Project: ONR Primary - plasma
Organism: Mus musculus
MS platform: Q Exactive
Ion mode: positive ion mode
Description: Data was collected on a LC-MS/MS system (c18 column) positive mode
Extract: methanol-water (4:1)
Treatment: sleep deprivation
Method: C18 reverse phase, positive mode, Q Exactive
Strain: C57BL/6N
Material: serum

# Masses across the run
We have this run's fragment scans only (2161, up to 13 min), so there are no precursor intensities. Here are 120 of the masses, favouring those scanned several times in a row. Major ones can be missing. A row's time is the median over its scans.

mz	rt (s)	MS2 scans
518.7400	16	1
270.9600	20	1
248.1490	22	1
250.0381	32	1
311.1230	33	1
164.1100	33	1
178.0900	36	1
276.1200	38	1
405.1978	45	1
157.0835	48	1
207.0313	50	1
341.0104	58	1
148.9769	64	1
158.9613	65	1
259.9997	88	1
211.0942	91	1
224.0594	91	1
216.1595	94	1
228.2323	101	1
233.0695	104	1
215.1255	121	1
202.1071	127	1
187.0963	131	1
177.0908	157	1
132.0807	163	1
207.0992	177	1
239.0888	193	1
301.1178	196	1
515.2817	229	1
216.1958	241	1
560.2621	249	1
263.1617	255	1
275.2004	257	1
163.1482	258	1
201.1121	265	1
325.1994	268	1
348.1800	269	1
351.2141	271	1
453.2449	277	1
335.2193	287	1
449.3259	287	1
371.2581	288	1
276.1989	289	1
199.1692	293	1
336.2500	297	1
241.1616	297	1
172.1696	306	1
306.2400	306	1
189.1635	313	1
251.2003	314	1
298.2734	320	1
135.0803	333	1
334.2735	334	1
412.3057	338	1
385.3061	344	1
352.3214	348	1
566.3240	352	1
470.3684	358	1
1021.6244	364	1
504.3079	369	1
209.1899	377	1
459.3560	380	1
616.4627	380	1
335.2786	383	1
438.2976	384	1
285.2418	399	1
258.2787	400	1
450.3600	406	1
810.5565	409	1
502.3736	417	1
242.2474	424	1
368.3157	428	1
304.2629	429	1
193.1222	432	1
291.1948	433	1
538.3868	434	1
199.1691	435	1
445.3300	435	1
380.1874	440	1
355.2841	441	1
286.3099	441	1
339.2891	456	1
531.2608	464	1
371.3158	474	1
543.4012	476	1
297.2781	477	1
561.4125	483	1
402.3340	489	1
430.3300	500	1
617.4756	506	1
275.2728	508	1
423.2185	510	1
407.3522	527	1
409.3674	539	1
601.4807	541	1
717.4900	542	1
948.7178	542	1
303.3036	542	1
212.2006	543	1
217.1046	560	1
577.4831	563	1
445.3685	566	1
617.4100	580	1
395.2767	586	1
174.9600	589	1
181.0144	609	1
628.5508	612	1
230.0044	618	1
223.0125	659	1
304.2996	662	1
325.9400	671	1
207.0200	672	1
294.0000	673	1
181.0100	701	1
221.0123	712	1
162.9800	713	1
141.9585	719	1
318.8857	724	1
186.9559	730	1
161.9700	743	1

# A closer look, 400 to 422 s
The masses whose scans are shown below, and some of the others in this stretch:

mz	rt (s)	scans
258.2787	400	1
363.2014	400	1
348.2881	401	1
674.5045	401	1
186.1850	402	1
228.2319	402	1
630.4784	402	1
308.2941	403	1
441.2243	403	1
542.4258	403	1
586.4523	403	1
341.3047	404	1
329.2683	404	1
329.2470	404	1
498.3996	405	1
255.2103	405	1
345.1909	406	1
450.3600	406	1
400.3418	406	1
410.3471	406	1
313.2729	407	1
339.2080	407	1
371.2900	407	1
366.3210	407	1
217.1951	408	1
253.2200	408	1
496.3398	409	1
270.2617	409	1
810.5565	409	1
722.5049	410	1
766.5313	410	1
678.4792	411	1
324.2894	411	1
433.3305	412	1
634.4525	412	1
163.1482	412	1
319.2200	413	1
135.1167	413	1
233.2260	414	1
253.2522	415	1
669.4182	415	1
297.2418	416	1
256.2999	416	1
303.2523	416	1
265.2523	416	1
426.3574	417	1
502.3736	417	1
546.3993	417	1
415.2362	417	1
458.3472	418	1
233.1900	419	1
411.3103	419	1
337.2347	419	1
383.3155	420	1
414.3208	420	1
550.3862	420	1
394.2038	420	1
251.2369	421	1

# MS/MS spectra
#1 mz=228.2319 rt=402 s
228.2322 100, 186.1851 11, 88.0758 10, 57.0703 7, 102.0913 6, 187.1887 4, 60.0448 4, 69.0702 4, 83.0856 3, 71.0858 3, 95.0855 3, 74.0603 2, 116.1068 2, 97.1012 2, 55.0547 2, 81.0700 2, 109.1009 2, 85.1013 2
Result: Ion C14H30NO+, likely [M+H]+ of C14H29NO; structure open.

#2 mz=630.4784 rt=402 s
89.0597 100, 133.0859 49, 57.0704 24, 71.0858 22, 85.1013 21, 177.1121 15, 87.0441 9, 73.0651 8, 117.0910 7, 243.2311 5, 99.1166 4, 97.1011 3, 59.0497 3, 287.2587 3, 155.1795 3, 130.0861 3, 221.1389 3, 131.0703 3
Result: [M+NH4]+ of C31H64O11; a weak lead is CCCCCCCCCCCOCCOCCOCCOCCOCCOCCOCCOCCOCCOCCO or something close to it. Class: Organooxygen compounds.

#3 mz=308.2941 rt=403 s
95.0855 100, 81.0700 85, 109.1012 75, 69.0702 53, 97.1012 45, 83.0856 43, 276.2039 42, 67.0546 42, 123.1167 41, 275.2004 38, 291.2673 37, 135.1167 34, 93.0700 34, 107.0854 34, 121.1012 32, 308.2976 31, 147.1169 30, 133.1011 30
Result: Composition C20H38NO+; not identified further.

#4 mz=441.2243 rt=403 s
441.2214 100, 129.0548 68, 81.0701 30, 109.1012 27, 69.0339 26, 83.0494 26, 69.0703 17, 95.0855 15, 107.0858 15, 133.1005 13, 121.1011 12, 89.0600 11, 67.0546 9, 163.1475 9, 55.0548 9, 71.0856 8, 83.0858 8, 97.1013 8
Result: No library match. Candidate ion formulas, none certain: C19H38O9P+ 0.69; C24H34NaO6+ 0.20. The first would be C19H37O9P as [M+H]+. Low-mass fragments fit 129.0548 C6H9O3+, 109.1012 C8H13+, 83.0494 C5H7O+, 81.0701 C6H9+, 69.0339 C4H5O+.

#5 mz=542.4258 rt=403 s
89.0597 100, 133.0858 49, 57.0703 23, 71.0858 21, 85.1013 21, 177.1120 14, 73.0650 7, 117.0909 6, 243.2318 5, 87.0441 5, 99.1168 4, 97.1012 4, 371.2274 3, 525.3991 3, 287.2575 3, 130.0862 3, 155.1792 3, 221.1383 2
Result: [M+NH4]+ of C27H56O9; a weak lead is CCCCCCCCCCCOCCOCCOCCOCCOCCOCCOCCOCCO or something close to it. Class: Organooxygen compounds.

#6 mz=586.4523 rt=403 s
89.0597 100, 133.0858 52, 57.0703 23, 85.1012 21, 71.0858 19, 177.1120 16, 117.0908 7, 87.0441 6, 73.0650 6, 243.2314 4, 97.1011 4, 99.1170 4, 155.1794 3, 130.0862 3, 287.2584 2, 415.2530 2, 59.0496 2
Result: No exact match. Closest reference: Polidocanol, CCCCCCCCCCCCOCCOCCOCCOCCOCCOCCOCCOCCOCCO ([M+NH4]+ 600.4681), shifted by -14.0157 (-CH2). (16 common, 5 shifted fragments) Likely C29H60O10, observed as [M+NH4]+. Reads as one CH2 fewer (demethylated form or lower homolog).

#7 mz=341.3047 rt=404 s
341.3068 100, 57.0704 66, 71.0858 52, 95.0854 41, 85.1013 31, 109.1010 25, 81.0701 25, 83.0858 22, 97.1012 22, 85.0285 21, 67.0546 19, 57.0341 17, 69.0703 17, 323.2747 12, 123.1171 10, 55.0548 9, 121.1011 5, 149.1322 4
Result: Composition C21H41O3+; not identified further. Class: Glycerolipids.

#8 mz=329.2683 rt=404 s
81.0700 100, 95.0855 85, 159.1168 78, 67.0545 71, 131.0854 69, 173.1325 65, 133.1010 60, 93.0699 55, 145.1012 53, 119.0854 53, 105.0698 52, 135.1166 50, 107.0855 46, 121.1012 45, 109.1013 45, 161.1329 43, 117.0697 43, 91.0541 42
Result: Composition C19H37O4+; not identified further.

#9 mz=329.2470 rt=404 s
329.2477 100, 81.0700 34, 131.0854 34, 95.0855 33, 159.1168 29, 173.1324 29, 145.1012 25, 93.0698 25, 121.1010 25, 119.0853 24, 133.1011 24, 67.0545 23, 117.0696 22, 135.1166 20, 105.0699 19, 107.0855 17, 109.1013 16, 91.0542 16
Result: Composition C22H33O2+; not identified further.

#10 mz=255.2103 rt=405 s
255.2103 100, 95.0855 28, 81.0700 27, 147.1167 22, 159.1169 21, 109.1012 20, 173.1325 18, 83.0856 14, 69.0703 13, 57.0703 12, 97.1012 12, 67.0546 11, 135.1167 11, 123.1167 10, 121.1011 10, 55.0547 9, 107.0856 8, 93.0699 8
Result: Composition C19H27+; not identified further.

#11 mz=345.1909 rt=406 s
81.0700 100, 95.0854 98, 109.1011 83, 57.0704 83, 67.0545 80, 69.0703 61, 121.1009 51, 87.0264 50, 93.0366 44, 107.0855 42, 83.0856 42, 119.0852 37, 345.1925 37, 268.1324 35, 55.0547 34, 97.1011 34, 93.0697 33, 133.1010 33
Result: Best formula C17H28O7 as [M+H]+; not identified further.

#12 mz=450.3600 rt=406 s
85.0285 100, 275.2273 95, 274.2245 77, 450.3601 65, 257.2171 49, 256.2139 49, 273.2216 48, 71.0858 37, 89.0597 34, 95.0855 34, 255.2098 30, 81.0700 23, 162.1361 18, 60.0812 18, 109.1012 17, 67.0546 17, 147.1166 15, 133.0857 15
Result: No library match. No formula scored well. Low-mass fragments fit 95.0855 C7H11+, 89.0597 C4H9O2+, 85.0285 C4H5O2+, 81.0700 C6H9+, 71.0858 C5H11+. Possible markers: 89.0597 (polyethylene glycol unit), 85.0285 (the acylcarnitine marker).

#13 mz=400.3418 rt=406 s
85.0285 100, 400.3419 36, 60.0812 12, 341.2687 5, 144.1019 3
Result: Composition C23H46NO4+; not identified further. Class: Fatty Acyls.

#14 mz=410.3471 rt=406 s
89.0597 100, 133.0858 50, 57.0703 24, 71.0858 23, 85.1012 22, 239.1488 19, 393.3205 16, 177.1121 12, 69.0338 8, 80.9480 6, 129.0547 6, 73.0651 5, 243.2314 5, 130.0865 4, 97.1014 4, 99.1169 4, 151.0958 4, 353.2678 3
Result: [M+NH4]+ of C21H44O6; a weak lead is 2-[2-[2-[2-(2-undecoxyethoxy)ethoxy]ethoxy]ethoxy]ethanol, CCCCCCCCCCCOCCOCCOCCOCCOCCO or something close to it. Class: Organooxygen compounds.

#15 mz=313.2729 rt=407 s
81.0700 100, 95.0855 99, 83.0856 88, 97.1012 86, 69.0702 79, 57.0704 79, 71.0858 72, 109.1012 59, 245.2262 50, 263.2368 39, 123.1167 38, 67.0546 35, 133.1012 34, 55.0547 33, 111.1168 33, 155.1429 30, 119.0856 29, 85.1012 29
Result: Composition C19H37O3+; not identified further. Class: Fatty Acyls.

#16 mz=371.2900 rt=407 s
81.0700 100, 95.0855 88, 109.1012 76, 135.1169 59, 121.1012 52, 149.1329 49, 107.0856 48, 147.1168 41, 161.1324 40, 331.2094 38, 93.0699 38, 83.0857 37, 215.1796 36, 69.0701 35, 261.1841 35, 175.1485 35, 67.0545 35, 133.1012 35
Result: Formula C23H40O2 ([M+Na]+), rings plus double bonds: 4. No structure assigned.

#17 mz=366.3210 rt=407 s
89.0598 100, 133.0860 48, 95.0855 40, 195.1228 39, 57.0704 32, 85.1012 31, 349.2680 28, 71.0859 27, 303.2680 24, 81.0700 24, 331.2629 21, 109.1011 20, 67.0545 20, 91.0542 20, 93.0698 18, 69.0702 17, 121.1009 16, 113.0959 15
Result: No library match. No formula scored well. Low-mass fragments fit 133.0860 C6H13O3+, 95.0855 C7H11+, 89.0598 C4H9O2+, 85.1012 C6H13+, 57.0704 C4H9+. Possible markers: 133.0860 (polyethylene glycol unit), 89.0598 (polyethylene glycol unit).

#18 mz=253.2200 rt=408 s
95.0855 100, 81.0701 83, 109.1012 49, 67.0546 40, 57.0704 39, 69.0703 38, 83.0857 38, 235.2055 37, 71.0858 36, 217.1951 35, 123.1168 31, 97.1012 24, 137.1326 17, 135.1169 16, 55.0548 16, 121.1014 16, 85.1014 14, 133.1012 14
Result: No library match. No formula scored well.

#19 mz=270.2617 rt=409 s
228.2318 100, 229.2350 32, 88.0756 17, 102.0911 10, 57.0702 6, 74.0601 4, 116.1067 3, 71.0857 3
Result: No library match. No formula scored well. Low-mass fragments fit 57.0702 C4H9+.

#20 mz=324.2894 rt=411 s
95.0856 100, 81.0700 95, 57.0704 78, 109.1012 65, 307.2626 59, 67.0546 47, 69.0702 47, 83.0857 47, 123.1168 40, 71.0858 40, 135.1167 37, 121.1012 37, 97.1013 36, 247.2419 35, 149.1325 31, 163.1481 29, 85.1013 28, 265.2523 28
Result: Ion C20H38NO2+, likely [M+NH4]+ of C20H34O2; structure open.

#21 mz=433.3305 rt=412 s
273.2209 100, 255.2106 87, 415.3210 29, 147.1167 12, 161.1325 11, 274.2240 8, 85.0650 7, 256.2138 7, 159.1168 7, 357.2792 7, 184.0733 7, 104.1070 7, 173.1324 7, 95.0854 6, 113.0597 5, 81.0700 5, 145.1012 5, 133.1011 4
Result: [M+H]+ of C27H44O4; a weak lead is Barbourgenin, CC1C2C(CC3C4CCC5CC(O)CCC5(C)C4CCC32C)OC12CCC(CO)CO2 or something close to it.

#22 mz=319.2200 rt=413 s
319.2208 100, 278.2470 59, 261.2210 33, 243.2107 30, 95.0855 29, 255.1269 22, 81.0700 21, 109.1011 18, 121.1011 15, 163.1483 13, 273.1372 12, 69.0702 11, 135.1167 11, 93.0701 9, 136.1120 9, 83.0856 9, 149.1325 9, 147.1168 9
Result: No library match. No formula scored well. Low-mass fragments fit 163.1483 C12H19+, 121.1011 C9H13+, 109.1011 C8H13+, 95.0855 C7H11+, 81.0700 C6H9+.

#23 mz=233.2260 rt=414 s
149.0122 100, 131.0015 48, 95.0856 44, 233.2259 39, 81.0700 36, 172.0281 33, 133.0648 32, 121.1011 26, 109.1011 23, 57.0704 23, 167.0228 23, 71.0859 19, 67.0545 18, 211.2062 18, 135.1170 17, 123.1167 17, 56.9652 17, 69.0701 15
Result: Tentative composition C17H29+.

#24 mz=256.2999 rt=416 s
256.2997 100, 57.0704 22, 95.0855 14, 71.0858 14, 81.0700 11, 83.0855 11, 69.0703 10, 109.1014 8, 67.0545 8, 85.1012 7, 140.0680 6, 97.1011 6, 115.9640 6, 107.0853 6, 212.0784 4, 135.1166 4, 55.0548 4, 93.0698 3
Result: Ion C17H38N+, likely [M+NH4]+ of C17H34; structure open.

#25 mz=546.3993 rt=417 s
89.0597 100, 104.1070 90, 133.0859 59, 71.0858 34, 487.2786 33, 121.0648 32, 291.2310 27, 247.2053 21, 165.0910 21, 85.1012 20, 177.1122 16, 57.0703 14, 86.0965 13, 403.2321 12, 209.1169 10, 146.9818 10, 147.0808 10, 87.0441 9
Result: Tentative composition C29H56NO8+.

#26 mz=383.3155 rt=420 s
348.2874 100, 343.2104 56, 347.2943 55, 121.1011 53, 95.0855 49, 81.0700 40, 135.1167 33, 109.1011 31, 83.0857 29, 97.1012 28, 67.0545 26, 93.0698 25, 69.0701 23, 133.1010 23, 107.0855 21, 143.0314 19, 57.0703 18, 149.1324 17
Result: Composition C23H43O4+; not identified further.
Ranked candidates for C23H44O5 [M+H-H2O]+: 0.04 12-hydroxytricosanedioic acid, O=C(O)CCCCCCCCCCC(O)CCCCCCCCCCC(=O)O | 0.96 something else

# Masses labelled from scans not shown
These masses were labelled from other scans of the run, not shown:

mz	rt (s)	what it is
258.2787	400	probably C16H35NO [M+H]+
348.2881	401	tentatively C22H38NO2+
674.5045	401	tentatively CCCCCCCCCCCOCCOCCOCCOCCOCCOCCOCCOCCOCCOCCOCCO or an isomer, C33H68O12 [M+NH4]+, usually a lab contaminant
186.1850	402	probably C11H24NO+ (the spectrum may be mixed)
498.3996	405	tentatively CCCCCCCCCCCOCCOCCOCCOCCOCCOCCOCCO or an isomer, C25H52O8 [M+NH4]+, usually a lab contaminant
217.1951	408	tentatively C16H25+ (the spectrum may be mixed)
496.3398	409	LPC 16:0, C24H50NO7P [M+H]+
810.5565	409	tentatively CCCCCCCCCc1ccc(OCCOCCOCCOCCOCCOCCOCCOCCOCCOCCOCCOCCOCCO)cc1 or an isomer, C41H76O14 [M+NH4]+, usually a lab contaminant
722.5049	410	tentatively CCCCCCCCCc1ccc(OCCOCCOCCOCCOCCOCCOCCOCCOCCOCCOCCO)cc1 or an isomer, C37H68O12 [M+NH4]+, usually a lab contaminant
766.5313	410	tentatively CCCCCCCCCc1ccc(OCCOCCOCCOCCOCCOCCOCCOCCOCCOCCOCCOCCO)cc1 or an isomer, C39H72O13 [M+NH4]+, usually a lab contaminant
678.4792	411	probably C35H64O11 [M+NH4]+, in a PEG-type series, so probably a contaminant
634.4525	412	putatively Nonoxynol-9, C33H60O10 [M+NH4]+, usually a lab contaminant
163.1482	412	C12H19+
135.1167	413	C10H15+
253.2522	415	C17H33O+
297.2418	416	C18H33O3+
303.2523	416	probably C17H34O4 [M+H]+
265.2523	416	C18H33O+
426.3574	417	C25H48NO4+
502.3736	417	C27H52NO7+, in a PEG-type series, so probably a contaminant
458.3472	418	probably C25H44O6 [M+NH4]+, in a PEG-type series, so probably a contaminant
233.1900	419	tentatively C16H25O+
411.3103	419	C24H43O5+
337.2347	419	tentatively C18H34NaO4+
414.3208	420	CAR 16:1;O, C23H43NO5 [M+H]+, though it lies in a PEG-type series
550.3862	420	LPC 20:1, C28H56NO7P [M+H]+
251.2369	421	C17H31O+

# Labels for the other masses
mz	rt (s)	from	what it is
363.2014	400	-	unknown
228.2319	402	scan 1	probably C14H29NO [M+H]+
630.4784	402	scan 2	tentatively CCCCCCCCCCCOCCOCCOCCOCCOCCOCCOCCOCCOCCOCCO or an isomer, C31H64O11 [M+NH4]+, usually a lab contaminant
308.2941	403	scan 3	C20H38NO+
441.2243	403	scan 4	unknown
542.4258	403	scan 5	tentatively CCCCCCCCCCCOCCOCCOCCOCCOCCOCCOCCOCCO or an isomer, C27H56O9 [M+NH4]+, usually a lab contaminant
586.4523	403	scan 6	probably C29H60O10 [M+NH4]+, in a PEG-type series, so probably a contaminant
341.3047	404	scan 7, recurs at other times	C21H41O3+ (perhaps background, or a peak's tail)
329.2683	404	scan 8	C19H37O4+
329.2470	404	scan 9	C22H33O2+
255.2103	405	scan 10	C19H27+
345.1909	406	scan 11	probably C17H28O7 [M+H]+
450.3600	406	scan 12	unknown
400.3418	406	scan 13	C23H46NO4+
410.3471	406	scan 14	tentatively 2-[2-[2-[2-(2-undecoxyethoxy)ethoxy]ethoxy]ethoxy]ethanol or an isomer, C21H44O6 [M+NH4]+, usually a lab contaminant
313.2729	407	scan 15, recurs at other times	C19H37O3+ (perhaps background, or a peak's tail)
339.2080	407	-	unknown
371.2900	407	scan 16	probably C23H40O2 [M+Na]+
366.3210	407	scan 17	unknown
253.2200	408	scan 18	unknown
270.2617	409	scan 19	unknown
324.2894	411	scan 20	probably C20H34O2 [M+NH4]+
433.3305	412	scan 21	tentatively Barbourgenin or an isomer, C27H44O4 [M+H]+
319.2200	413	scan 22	unknown
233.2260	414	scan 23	tentatively C17H29+
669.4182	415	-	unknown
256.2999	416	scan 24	probably C17H34 [M+NH4]+
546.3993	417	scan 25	tentatively C29H56NO8+, in a PEG-type series, so probably a contaminant
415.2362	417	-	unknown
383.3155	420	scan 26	C23H43O4+
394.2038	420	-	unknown